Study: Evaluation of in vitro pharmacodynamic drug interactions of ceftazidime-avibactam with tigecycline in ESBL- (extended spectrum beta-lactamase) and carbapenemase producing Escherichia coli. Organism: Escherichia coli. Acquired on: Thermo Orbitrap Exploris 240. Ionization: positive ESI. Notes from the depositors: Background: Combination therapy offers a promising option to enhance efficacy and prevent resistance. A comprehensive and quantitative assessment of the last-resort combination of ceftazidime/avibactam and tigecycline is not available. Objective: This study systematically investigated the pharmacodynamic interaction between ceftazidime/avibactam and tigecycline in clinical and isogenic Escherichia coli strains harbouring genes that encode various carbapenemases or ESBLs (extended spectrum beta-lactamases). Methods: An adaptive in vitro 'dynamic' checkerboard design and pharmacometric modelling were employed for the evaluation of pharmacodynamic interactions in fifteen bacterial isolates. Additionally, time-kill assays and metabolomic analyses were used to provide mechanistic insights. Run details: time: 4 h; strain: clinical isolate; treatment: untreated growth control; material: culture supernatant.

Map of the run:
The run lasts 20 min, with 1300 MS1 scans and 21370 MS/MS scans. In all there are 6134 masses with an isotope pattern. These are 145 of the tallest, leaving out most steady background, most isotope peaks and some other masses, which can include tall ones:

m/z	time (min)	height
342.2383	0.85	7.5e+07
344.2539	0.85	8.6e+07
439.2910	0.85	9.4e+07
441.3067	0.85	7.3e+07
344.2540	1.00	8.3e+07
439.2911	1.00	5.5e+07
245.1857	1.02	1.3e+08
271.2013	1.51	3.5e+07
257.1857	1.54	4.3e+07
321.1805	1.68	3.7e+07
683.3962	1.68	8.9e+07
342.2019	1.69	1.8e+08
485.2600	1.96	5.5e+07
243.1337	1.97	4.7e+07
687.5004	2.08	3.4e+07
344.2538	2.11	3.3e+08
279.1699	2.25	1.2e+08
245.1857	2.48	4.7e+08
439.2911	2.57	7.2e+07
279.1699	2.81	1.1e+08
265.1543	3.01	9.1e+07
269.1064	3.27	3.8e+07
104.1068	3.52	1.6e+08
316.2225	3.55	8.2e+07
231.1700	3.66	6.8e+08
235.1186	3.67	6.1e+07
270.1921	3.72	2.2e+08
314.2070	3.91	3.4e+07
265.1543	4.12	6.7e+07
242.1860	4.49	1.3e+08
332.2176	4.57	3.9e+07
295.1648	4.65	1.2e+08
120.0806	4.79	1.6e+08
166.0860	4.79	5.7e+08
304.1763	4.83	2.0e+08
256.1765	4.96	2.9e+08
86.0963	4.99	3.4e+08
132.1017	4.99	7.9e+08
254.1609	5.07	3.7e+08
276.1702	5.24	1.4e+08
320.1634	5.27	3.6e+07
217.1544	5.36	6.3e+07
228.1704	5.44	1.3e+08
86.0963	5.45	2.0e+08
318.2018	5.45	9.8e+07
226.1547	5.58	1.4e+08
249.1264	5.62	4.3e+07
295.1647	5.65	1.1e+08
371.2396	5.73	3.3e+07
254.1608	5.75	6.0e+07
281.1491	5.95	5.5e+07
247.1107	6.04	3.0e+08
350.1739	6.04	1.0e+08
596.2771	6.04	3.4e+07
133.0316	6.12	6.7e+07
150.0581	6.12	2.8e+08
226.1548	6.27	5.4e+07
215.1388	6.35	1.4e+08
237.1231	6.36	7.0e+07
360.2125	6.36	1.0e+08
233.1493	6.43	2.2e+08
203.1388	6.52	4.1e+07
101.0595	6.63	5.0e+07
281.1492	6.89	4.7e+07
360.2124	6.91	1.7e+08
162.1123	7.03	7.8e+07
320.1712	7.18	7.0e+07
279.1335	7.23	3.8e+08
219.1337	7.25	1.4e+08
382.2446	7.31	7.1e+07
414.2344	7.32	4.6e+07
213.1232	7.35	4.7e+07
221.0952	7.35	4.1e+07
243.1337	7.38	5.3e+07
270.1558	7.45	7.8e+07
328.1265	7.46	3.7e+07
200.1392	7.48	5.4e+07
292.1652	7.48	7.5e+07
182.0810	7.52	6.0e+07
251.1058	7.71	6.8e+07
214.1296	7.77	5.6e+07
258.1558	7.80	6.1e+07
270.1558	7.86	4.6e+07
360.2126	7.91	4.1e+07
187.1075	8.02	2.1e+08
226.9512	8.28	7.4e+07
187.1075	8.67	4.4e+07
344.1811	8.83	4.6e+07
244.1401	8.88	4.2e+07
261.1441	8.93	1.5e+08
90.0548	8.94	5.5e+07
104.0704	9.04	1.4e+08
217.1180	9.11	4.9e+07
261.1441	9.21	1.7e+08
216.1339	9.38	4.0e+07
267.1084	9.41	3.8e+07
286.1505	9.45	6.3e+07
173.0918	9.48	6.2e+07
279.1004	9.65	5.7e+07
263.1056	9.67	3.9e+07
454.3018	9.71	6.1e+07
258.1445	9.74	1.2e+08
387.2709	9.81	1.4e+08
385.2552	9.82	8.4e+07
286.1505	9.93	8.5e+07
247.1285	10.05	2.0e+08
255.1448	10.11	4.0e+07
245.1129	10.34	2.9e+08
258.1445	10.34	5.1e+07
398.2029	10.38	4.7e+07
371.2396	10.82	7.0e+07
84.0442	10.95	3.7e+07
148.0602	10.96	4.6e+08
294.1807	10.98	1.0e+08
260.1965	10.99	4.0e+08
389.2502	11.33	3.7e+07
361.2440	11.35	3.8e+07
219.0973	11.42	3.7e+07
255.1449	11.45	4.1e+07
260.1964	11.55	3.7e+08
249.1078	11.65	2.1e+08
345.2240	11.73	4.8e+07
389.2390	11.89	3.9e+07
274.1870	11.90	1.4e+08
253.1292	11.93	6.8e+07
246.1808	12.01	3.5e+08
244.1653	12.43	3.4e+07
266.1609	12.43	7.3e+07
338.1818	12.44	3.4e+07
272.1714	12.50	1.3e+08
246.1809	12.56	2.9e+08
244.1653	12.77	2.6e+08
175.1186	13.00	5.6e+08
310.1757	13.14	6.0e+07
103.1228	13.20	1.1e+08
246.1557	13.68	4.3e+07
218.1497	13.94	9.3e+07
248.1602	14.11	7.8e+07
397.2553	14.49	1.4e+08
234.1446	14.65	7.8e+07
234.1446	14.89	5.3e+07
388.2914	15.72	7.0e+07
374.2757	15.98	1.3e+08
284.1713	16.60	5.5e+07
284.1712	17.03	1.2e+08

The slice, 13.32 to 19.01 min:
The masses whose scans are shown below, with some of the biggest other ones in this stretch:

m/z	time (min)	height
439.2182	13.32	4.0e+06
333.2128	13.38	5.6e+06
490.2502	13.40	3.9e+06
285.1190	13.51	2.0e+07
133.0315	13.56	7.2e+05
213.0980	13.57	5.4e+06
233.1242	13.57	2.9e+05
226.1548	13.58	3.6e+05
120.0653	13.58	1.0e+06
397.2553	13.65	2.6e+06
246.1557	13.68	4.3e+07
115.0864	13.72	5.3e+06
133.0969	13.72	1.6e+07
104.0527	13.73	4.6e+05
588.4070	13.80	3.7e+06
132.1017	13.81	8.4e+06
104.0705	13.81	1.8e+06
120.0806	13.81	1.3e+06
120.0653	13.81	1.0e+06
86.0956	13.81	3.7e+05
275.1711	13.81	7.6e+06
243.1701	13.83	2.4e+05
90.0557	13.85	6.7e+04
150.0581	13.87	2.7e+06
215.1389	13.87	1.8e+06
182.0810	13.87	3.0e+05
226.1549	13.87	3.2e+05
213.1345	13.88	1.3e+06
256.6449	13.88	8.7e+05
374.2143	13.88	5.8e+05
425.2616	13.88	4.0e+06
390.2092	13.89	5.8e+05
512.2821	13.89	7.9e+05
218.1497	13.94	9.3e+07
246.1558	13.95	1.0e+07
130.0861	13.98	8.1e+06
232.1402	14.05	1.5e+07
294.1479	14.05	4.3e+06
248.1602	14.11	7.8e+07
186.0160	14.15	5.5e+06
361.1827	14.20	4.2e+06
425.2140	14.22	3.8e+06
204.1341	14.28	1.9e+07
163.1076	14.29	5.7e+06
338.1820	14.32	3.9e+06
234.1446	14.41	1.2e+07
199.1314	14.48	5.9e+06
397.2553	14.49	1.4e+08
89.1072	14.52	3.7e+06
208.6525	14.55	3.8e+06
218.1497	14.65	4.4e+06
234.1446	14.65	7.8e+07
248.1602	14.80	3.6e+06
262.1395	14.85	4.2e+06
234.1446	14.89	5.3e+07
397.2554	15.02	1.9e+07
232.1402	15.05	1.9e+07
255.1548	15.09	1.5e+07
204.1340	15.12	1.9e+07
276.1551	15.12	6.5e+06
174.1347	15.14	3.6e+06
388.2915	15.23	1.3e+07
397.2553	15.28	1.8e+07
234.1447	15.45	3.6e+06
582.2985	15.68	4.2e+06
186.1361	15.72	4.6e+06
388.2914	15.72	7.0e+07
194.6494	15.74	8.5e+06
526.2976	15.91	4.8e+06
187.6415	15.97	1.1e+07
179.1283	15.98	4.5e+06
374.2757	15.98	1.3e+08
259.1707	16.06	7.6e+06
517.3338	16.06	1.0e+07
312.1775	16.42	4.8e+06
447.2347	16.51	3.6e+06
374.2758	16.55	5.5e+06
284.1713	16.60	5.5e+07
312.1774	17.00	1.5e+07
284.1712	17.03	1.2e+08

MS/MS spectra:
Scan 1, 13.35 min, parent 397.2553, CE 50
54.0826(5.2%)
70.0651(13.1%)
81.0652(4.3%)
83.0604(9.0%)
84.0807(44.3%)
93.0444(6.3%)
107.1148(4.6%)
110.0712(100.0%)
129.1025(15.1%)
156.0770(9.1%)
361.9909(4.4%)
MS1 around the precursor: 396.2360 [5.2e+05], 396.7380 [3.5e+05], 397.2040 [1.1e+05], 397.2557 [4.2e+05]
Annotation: Tentatively CC(C)CC(NC(=O)C(Cc1cnc[nH]1)NC(=O)C(N)CCCCN)C(=O)O or a related isomer (C18H32N6O4, [M+H]+). Confidence 0.52. Likely class: Polypeptides.
Peaks: 70.0651 = C4H8N+; 83.0604 = C4H7N2+; 84.0807 = C5H10N+; 93.0444 = C5H5N2+; 110.0712 = C5H8N3+; 129.1025 = C6H13N2O+; 156.0770 = C6H10N3O2+

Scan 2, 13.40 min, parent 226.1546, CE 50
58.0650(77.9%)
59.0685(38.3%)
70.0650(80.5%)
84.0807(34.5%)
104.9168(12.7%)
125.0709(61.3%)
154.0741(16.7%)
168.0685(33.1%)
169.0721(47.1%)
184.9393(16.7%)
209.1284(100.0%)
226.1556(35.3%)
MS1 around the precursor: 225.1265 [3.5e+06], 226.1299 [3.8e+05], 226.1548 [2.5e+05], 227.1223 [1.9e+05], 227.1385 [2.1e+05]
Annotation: Ion C11H20N3O2+, likely [M+H]+ of C11H19N3O2; structure open. Confidence 0.76. The spectrum may be mixed.
Peaks: 58.0650 = C3H8N+; 70.0650 = C4H8N+; 84.0807 = C5H10N+; 125.0709 = C6H9N2O+; 154.0741 = C7H10N2O2+•; 209.1284 = C11H17N2O2+ (loss of NH3); 226.1556 = C11H20N3O2+ (precursor)
Possible structures for C11H19N3O2 [M+H]+ (probability): NCCCCC1NC(=O)C2CCCN2C1=O (0.45); not listed (0.55)

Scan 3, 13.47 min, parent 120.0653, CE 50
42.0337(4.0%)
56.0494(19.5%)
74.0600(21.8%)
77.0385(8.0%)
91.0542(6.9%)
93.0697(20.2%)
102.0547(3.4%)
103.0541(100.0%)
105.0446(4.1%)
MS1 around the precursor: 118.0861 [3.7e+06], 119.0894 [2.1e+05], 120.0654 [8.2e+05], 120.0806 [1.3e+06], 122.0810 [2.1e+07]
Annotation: The ion is C4H10NO3+. The spectrum may be mixed.

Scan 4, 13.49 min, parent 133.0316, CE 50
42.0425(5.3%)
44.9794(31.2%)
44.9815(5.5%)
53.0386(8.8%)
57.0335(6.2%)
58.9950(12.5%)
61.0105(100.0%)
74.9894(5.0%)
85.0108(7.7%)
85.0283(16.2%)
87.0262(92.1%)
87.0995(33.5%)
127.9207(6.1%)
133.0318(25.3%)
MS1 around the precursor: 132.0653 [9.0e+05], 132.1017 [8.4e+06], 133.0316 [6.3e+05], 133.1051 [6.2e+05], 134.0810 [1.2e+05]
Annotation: Ion C5H9O2S+, likely [M+H]+ of C5H8O2S; structure open. Confidence 0.73. The spectrum may be mixed.
Peaks: 44.9794 = CHS+ (loss of C4H8O2); 53.0386 = C4H5+ (loss of CH4O2S); 57.0335 = C3H5O+ (loss of C2H4OS); 58.9950 = C2H3S+ (loss of C3H6O2); 61.0105 = C2H5S+ (loss of C3H4O2); 74.9894 = C2H3OS+ (loss of C3H6O); 85.0108 = C4H5S+ (loss of CH4O2); 85.0283 = C4H5O2+ (loss of CH4S); 87.0262 = C4H7S+ (loss of CH2O2); 133.0318 = C5H9O2S+ (precursor)
Possible structures for C5H8O2S [M+H]+ (probability): 3-methylsulfanyloxolan-2-one, CSC1CCOC1=O (0.19); not listed (0.81)

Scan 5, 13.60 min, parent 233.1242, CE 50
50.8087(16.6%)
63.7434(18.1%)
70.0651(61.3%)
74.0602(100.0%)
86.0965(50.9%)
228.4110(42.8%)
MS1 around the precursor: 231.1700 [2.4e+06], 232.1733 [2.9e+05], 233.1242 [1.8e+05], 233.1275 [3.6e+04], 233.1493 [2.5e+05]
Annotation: The ion is C8H17N4O4+. Confidence 0.91. The spectrum may be mixed.
Peaks: 70.0651 = C4H8N+; 74.0602 = C3H8NO+; 86.0965 = C5H12N+

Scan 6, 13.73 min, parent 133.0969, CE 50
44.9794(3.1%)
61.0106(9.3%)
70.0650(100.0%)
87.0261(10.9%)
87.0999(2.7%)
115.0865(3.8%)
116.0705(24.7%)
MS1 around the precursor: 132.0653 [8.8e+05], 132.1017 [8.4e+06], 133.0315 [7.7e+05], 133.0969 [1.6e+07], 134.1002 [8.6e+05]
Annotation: Likely Ornithine, NCCCC(N)C(=O)O (C5H12N2O2, [M+H]+). Confidence 0.81. Likely class: Carboxylic acids and derivatives.
Peaks: 70.0650 = C4H8N+ (loss of CH5NO2); 116.0705 = C5H10NO2+ (loss of NH3)
Possible structures for C5H12N2O2 [M+H]+ (probability): Ornithine, NCCCC(N)C(=O)O (0.81); not listed (0.19)

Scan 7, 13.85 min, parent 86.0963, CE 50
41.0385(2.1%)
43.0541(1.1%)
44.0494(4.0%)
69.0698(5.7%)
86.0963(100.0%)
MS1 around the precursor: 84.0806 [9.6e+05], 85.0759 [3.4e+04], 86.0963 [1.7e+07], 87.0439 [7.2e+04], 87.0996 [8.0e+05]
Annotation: Ion C5H12N+, likely [M+H]+ of C5H11N; structure open. Confidence 0.74.
Peaks: 41.0385 = C3H5+ (loss of C2H7N); 43.0541 = C3H7+ (loss of C2H5N); 44.0494 = C2H6N+ (loss of C3H6); 69.0698 = C5H9+ (loss of NH3); 86.0963 = C5H12N+ (precursor)
Possible structures for C5H11N [M+H]+ (probability): pentan-2-imine, CCCC(C)=N (0.14); 2-methylbutan-1-imine, CCC(C)C=N (0.03); not listed (0.83)

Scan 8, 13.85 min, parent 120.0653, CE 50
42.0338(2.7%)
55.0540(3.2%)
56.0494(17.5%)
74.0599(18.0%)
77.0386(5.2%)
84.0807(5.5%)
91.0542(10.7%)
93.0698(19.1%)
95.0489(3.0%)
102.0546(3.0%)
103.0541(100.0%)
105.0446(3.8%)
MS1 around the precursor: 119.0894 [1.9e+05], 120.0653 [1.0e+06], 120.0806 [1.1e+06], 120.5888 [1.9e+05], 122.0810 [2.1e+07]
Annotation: The ion is C4H10NO3+. The spectrum may be mixed.

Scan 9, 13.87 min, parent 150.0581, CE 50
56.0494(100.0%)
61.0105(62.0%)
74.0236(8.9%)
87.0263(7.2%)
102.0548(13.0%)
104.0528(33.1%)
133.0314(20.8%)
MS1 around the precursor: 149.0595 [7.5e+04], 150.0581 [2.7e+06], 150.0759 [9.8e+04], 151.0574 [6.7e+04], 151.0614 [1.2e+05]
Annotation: Putatively Methionine (C5H11NO2S, [M+H]+): C(=O)(O)C(N)CCSC Stereochemistry is not determined. Compound class: Organic acids and derivatives / Carboxylic acids and derivatives.
Peaks: 56.0494 = C3H6N+ (loss of C2H6O2S); 61.0105 = C2H5S+ (loss of C3H7NO2); 74.0236 = C2H4NO2+ (loss of C3H8S); 87.0263 = C4H7S+ (loss of CH5NO2); 102.0548 = C4H8NO2+ (loss of CH4S); 104.0528 = C4H10NS+ (loss of CH2O2); 133.0314 = C5H9O2S+ (loss of NH3)

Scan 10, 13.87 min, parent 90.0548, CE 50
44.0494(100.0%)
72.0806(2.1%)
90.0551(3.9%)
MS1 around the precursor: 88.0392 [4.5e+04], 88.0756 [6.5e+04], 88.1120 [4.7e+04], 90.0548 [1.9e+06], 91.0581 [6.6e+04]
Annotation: The ion is C3H8NO2+. Confidence 1.00.
Peaks: 44.0494 = C2H6N+ (loss of CH2O2); 90.0551 = C3H8NO2+ (precursor)
Possible structures for C3H7NO2 [M+H]+ (probability): Alanine, CC(N)C(=O)O (0.05); Sarcosine, CNCC(=O)O (0.04); beta-Alanine, NCCC(=O)O (0.03); not listed (0.88)

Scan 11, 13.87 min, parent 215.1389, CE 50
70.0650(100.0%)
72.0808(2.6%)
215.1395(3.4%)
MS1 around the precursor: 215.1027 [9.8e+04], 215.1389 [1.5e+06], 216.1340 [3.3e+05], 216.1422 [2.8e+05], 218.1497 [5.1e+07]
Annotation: [M+H]+ of C10H18N2O3; probably H-Pro-Val-OH, CC(C)C(NC(=O)C1CCCN1)C(=O)O or a near isomer. Confidence 0.78. Likely class: Carboxylic acids and derivatives.
Peaks: 70.0650 = C4H8N+; 215.1395 = C10H19N2O3+ (precursor)

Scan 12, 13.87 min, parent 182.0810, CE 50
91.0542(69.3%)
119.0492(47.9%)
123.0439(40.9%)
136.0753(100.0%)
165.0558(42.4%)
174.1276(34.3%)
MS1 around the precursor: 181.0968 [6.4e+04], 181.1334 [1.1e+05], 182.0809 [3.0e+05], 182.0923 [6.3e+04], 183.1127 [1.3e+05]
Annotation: Putatively Tyrosine (C9H11NO3, [M+H]+): NC(Cc1ccc(O)cc1)C(=O)O. Class: Organic acids and derivatives > Carboxylic acids and derivatives.
Peaks: 91.0542 = C7H7+ (loss of C2H5NO3); 119.0492 = C8H7O+ (loss of CH5NO2); 123.0439 = C7H7O2+ (loss of C2H5NO); 136.0753 = C8H10NO+ (loss of CH2O2)

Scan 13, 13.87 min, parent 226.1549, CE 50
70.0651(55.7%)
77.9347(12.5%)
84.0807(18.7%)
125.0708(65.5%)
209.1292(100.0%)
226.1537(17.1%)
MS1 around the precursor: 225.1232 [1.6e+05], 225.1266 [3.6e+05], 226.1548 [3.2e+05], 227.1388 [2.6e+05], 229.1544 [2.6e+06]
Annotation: Ion C11H20N3O2+, likely [M+H]+ of C11H19N3O2; structure open. Confidence 0.81. Likely class: Carboxylic acids and derivatives.
Peaks: 70.0651 = C4H8N+; 84.0807 = C5H10N+; 125.0708 = C6H9N2O+; 209.1292 = C11H17N2O2+ (loss of NH3); 226.1537 = C11H20N3O2+ (precursor)

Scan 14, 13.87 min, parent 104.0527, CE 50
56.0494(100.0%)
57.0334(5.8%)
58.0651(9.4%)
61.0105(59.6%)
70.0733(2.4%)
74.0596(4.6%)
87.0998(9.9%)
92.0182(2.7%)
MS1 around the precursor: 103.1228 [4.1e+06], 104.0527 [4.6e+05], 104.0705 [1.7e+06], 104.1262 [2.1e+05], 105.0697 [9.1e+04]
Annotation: The ion is C4H10NS+. May be an in-source fragment. Confidence 1.00.
Peaks: 56.0494 = C3H6N+ (loss of CH4S); 58.0651 = C3H8N+ (loss of CH2S); 61.0105 = C2H5S+ (loss of C2H5N)

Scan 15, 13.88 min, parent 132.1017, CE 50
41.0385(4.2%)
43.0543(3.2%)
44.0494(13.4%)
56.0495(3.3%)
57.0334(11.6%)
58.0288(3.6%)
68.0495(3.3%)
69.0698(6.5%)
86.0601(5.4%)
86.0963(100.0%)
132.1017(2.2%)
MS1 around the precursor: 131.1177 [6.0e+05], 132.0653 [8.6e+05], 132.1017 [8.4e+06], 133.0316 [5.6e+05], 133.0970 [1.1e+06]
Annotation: C6H13NO2, [M+H]+: Leucine or an isomer (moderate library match). CC(C)CC(N)C(=O)O Alternative with the same formula: Norleucine (CCCCC(N)C(=O)O). Class: Carboxylic acids and derivatives.
Peaks: 41.0385 = C3H5+ (loss of C3H9NO2); 43.0543 = C3H7+ (loss of C3H7NO2); 44.0494 = C2H6N+ (loss of C4H8O2); 69.0698 = C5H9+ (loss of CH5NO2); 86.0963 = C5H12N+ (loss of CH2O2); 132.1017 = C6H14NO2+ (precursor)

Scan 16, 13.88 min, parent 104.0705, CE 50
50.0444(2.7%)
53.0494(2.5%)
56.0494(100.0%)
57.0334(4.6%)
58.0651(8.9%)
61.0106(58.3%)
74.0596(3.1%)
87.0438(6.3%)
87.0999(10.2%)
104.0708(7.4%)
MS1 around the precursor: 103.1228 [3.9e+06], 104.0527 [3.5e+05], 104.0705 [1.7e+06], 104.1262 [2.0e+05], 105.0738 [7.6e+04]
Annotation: Ion C4H10NO2+, likely [M+H]+ of C4H9NO2; structure open. Confidence 0.86.
Peaks: 56.0494 = C3H6N+ (loss of CH4O2); 57.0334 = C3H5O+ (loss of CH5NO); 58.0651 = C3H8N+ (loss of CH2O2); 87.0438 = C4H7O2+ (loss of NH3); 104.0708 = C4H10NO2+ (precursor)
Possible structures for C4H9NO2 [M+H]+ (probability): (3-aminooxetan-3-yl)methanol, NC1(CO)COC1 (0.11); not listed (0.89)

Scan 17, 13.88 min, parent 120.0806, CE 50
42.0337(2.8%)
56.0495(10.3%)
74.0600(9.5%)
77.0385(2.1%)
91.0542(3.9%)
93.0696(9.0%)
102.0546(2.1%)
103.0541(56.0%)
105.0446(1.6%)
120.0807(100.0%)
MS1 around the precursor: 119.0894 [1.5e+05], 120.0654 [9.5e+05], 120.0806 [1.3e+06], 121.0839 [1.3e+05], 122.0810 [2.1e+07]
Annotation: The ion is C8H10N+. May be an in-source fragment. Confidence 1.00.
Peaks: 42.0337 = C2H4N+ (loss of C6H6); 56.0495 = C3H6N+ (loss of C5H4); 91.0542 = C7H7+ (loss of CH3N); 93.0696 = C7H9+ (loss of HCN); 103.0541 = C8H7+ (loss of NH3); 120.0807 = C8H10N+ (precursor)

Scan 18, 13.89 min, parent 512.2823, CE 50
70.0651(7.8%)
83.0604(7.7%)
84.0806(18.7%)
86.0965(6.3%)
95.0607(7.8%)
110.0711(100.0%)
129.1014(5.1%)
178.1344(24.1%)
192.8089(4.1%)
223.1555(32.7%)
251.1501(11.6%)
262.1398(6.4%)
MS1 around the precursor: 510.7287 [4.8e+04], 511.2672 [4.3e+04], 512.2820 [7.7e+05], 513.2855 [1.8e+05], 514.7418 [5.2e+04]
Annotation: The ion is C22H38N7O7+. Confidence 0.97. Likely class: Polypeptides.
Peaks: 70.0651 = C4H8N+; 83.0604 = C4H7N2+; 84.0806 = C5H10N+; 86.0965 = C5H12N+; 95.0607 = C5H7N2+; 110.0711 = C5H8N3+; 129.1014 = C6H13N2O+; 178.1344 = C10H16N3+; 223.1555 = C11H19N4O+; 251.1501 = C12H19N4O2+; 262.1398 = C10H20N3O5+

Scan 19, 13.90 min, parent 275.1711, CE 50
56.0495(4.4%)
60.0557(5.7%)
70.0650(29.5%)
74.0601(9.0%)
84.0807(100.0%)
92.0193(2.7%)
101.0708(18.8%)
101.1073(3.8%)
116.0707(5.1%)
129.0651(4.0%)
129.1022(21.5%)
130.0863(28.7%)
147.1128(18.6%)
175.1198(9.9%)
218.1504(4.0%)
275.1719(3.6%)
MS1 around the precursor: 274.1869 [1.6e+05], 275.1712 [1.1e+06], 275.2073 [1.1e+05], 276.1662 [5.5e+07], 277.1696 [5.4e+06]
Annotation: Low-mass fragments fit 147.1128 C6H15N2O2+, 130.0863 C6H12NO2+, 129.1022 C6H13N2O+, 116.0707 C5H10NO2+, 101.0708 C4H9N2O+, 84.0807 C5H10N+, 74.0601 C3H8NO+, 70.0650 C4H8N+. Often a marker: 84.0807 (lysine or pipecolate immonium), 70.0650 (proline immonium); isomers are possible. No confident formula. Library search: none. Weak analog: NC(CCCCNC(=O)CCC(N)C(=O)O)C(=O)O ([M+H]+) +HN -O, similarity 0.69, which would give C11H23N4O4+.

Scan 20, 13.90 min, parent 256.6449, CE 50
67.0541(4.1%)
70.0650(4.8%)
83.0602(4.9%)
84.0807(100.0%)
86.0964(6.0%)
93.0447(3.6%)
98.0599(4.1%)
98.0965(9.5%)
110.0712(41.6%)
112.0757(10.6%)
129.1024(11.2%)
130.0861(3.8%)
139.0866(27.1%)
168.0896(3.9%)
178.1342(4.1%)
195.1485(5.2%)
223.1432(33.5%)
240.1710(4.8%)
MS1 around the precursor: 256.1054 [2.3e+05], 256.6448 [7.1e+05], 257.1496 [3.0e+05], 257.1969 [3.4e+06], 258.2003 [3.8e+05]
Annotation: No confident formula. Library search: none.

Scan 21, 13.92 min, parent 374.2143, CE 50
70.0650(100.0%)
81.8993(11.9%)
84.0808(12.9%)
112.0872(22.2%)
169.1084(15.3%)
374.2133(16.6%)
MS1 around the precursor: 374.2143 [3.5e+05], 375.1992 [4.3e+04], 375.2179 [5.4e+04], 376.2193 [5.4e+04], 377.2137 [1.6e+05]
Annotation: Ion C14H28N7O5+, likely [M+H]+ of C14H27N7O5; structure open. A better scan would help confirm this. Confidence 0.71.
Peaks: 70.0650 = C4H8N+; 84.0808 = C5H10N+; 112.0872 = C5H10N3+; 169.1084 = C7H13N4O+; 374.2133 = C14H28N7O5+ (precursor)

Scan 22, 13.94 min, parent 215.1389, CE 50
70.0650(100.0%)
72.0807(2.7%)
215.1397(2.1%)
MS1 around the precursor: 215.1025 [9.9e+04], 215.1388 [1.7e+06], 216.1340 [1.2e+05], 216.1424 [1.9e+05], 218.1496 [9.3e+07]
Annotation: [M+H]+ of C10H18N2O3; probably H-Pro-Val-OH, CC(C)C(NC(=O)C1CCCN1)C(=O)O or a near isomer. Confidence 0.78. Likely class: Carboxylic acids and derivatives.
Peaks: 70.0650 = C4H8N+; 215.1397 = C10H19N2O3+ (precursor)

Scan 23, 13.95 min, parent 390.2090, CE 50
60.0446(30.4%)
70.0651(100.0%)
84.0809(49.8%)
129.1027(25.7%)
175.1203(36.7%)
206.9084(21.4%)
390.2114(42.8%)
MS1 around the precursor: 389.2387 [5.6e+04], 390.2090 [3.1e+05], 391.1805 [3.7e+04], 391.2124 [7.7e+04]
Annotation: Ion C14H28N7O6+, likely [M+H]+ of C14H27N7O6; structure open. Confidence 0.80. Likely class: Polypeptides. A better scan would help confirm this.
Peaks: 60.0446 = C2H6NO+; 70.0651 = C4H8N+; 84.0809 = C5H10N+; 129.1027 = C6H13N2O+; 390.2114 = C14H28N7O6+ (precursor)

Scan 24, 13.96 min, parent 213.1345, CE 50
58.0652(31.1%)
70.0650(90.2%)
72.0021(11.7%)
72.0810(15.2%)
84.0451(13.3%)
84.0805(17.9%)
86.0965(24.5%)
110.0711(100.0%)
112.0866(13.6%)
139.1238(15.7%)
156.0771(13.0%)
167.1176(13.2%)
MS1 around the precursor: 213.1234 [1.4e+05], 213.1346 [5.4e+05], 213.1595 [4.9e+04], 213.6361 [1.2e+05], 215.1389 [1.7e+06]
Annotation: Ion C9H17N4O2+, likely [M+H]+ of C9H16N4O2; structure open. Confidence 0.70. Likely class: Carboxylic acids and derivatives.
Peaks: 58.0652 = C3H8N+; 70.0650 = C4H8N+; 72.0810 = C4H10N+; 84.0451 = C4H6NO+; 84.0805 = C5H10N+; 86.0965 = C5H12N+; 110.0711 = C5H8N3+; 112.0866 = C5H10N3+; 139.1238 = C8H15N2+ (loss of CH2N2O2); 156.0771 = C6H10N3O2+ (loss of C3H7N)

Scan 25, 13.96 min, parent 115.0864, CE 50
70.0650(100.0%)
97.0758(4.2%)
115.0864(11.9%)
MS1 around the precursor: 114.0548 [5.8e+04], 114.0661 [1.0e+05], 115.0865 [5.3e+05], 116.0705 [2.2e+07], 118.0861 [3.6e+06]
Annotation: This mass peaks at the same time as that of scan 6, and the two masses fit one molecule, C5H12N2O2, as [M+H]+ there and [M+H-H2O]+ here. That would make the ion C5H11N2O+.
Peaks: 70.0650 = C4H8N+ (loss of CH3NO); 97.0758 = C5H9N2+ (loss of H2O); 115.0864 = C5H11N2O+ (precursor)

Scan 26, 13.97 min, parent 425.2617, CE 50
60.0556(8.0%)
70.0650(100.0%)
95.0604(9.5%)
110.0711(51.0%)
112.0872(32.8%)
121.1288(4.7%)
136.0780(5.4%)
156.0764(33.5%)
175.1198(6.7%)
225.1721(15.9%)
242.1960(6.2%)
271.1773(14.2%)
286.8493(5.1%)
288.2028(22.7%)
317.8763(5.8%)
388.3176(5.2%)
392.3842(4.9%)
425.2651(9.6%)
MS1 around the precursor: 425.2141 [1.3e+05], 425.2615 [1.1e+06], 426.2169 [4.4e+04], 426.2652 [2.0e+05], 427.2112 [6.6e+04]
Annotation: Comes out with scan 24, and the two masses fit one molecule, C9H16N4O2, as [M+H]+ there and [2M+H]+ here. Going by this scan only: Tentatively CC(C)CC(NC(=O)C(N)CCCN=C(N)N)C(=O)NC(Cc1cnc[nH]1)C(=O)O or a related isomer (C18H32N8O4, [M+H]+). Confidence 0.52. Likely class: Polypeptides.
Peaks: 70.0650 = C4H8N+; 95.0604 = C5H7N2+; 110.0711 = C5H8N3+; 112.0872 = C5H10N3+; 156.0764 = C6H10N3O2+; 288.2028 = C12H26N5O3+; 425.2651 = C18H33N8O4+ (precursor)
Possible structures for C18H32N8O4 [M+H]+ (probability): CC(C)CC(NC(=O)C(N)CCCN=C(N)N)C(=O)NC(Cc1cnc[nH]1)C(=O)O (0.13); CCC(C)C(NC(=O)C(N)CCCN=C(N)N)C(=O)NC(Cc1cnc[nH]1)C(=O)O (0.06); not listed (0.81)

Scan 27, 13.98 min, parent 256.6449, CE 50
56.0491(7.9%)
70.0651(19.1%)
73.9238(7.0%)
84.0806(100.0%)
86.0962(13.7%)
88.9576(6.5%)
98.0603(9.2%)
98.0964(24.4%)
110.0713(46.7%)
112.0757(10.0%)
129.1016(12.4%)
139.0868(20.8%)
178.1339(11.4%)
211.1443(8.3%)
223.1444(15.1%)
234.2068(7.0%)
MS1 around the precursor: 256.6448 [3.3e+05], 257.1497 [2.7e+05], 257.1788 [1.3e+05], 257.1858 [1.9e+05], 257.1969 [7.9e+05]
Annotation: Low-mass fragments fit 56.0491 C3H6N+. No confident formula. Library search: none.

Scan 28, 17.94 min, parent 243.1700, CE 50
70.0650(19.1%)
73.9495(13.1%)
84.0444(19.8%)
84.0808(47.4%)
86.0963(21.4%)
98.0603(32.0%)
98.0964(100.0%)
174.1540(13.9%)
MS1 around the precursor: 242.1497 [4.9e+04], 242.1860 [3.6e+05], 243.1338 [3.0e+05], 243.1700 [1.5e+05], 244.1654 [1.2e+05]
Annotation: The ion is C12H23N2O3+. Confidence 0.96.
Peaks: 70.0650 = C4H8N+; 84.0444 = C4H6NO+; 84.0808 = C5H10N+; 86.0963 = C5H12N+; 98.0603 = C5H8NO+; 98.0964 = C6H12N+

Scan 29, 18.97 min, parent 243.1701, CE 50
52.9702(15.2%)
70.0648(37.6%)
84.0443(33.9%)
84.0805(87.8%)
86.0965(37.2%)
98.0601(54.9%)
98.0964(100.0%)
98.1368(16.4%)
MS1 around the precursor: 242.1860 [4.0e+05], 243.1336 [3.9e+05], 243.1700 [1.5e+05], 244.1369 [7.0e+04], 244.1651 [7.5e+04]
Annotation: The ion is C12H23N2O3+. Confidence 0.96.
Peaks: 70.0648 = C4H8N+; 84.0443 = C4H6NO+; 84.0805 = C5H10N+; 86.0965 = C5H12N+; 98.0601 = C5H8NO+; 98.0964 = C6H12N+

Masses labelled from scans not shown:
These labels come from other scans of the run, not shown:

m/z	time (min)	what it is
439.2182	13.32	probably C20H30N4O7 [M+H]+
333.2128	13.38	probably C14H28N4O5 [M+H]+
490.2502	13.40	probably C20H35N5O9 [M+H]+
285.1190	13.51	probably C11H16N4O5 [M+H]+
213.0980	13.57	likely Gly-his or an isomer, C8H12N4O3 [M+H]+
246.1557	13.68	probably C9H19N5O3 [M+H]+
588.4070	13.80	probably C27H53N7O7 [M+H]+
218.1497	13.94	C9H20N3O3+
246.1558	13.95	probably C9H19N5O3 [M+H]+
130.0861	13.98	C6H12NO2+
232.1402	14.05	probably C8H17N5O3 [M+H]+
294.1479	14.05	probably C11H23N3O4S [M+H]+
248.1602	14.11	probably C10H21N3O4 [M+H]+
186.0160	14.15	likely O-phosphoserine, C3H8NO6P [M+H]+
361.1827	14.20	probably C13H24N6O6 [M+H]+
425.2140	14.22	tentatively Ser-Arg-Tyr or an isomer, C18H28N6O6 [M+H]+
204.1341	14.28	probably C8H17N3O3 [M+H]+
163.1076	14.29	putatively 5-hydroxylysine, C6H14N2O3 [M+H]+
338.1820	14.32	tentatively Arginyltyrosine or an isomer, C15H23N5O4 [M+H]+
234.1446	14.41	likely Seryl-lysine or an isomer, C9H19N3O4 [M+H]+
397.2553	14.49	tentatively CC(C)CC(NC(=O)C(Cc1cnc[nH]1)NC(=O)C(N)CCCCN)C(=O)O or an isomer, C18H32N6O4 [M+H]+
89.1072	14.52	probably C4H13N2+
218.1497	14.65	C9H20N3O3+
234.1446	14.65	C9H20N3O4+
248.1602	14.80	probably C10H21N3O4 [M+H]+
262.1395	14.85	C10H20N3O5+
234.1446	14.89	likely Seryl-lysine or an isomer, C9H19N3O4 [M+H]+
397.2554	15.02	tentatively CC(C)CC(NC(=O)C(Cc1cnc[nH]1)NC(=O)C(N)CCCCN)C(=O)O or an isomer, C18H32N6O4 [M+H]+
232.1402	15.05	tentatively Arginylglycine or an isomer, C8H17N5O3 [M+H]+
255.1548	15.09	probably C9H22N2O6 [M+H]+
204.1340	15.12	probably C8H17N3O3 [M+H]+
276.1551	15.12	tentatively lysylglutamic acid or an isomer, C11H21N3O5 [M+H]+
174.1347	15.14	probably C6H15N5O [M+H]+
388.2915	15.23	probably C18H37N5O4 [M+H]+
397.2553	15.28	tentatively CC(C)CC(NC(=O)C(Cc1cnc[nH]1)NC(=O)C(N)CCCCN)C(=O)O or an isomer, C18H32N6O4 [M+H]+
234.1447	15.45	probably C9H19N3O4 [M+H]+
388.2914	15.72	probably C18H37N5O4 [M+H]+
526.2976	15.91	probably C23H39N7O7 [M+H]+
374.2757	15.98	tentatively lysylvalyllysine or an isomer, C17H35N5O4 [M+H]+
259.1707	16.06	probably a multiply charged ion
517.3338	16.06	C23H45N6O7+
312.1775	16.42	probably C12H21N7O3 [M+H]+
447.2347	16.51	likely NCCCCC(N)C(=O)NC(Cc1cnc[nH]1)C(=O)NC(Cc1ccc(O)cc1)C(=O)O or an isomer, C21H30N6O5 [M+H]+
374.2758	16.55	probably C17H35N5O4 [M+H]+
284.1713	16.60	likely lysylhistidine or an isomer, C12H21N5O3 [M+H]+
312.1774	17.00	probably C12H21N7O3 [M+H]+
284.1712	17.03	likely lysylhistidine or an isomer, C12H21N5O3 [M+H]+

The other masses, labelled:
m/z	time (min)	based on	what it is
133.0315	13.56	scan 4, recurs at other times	probably C5H8O2S [M+H]+ (the spectrum may be mixed) (perhaps background, or a peak's tail)
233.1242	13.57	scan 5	C8H17N4O4+ (the spectrum may be mixed)
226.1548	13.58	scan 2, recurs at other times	probably C11H19N3O2 [M+H]+ (the spectrum may be mixed) (perhaps background, or a peak's tail)
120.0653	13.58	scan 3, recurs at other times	probably C4H10NO3+ (the spectrum may be mixed) (perhaps background, or a peak's tail)
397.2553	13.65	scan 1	tentatively CC(C)CC(NC(=O)C(Cc1cnc[nH]1)NC(=O)C(N)CCCCN)C(=O)O or an isomer, C18H32N6O4 [M+H]+
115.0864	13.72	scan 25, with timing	probably [M+H-H2O]+ of the molecule that gives 133.0969 (likely Ornithine)
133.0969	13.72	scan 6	likely Ornithine, C5H12N2O2 [M+H]+
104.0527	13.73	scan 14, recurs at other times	C4H10NS+ (perhaps background, or a peak's tail)
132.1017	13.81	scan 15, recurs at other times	tentatively Leucine or an isomer, C6H13NO2 [M+H]+ (perhaps background, or a peak's tail)
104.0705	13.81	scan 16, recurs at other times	probably C4H9NO2 [M+H]+ (perhaps background, or a peak's tail)
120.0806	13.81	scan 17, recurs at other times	C8H10N+ (perhaps background, or a peak's tail)
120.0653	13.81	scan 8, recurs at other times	probably C4H10NO3+ (the spectrum may be mixed) (perhaps background, or a peak's tail)
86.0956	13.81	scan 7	probably C5H11N [M+H]+
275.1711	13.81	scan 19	unknown
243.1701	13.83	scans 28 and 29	C12H23N2O3+
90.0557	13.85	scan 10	C3H8NO2+
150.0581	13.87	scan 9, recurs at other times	putatively Methionine, C5H11NO2S [M+H]+ (perhaps background, or a peak's tail)
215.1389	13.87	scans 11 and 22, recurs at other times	likely H-Pro-Val-OH or an isomer, C10H18N2O3 [M+H]+ (perhaps background, or a peak's tail)
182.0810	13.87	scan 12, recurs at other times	putatively Tyrosine, C9H11NO3 [M+H]+ (perhaps background, or a peak's tail)
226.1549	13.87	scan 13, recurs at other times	probably C11H19N3O2 [M+H]+ (perhaps background, or a peak's tail)
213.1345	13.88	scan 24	probably C9H16N4O2 [M+H]+
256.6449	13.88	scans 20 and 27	unknown
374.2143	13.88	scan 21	probably C14H27N7O5 [M+H]+
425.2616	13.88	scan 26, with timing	tentatively CC(C)CC(NC(=O)C(N)CCCN=C(N)N)C(=O)NC(Cc1cnc[nH]1)C(=O)O or an isomer, C18H32N8O4 [M+H]+, though it may just be [2M+H]+ of the molecule that gives 213.1345 (C9H16N4O2)
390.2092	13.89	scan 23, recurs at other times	probably C14H27N7O6 [M+H]+ (perhaps background, or a peak's tail)
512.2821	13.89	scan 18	C22H38N7O7+
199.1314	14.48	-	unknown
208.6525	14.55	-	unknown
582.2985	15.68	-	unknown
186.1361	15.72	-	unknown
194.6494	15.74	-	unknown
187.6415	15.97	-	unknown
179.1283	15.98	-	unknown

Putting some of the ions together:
- At 13.72 min, 2 masses probably come from one molecule, likely Ornithine (C5H12N2O2): 133.0969 [M+H]+ and 115.0864 [M+H-H2O]+.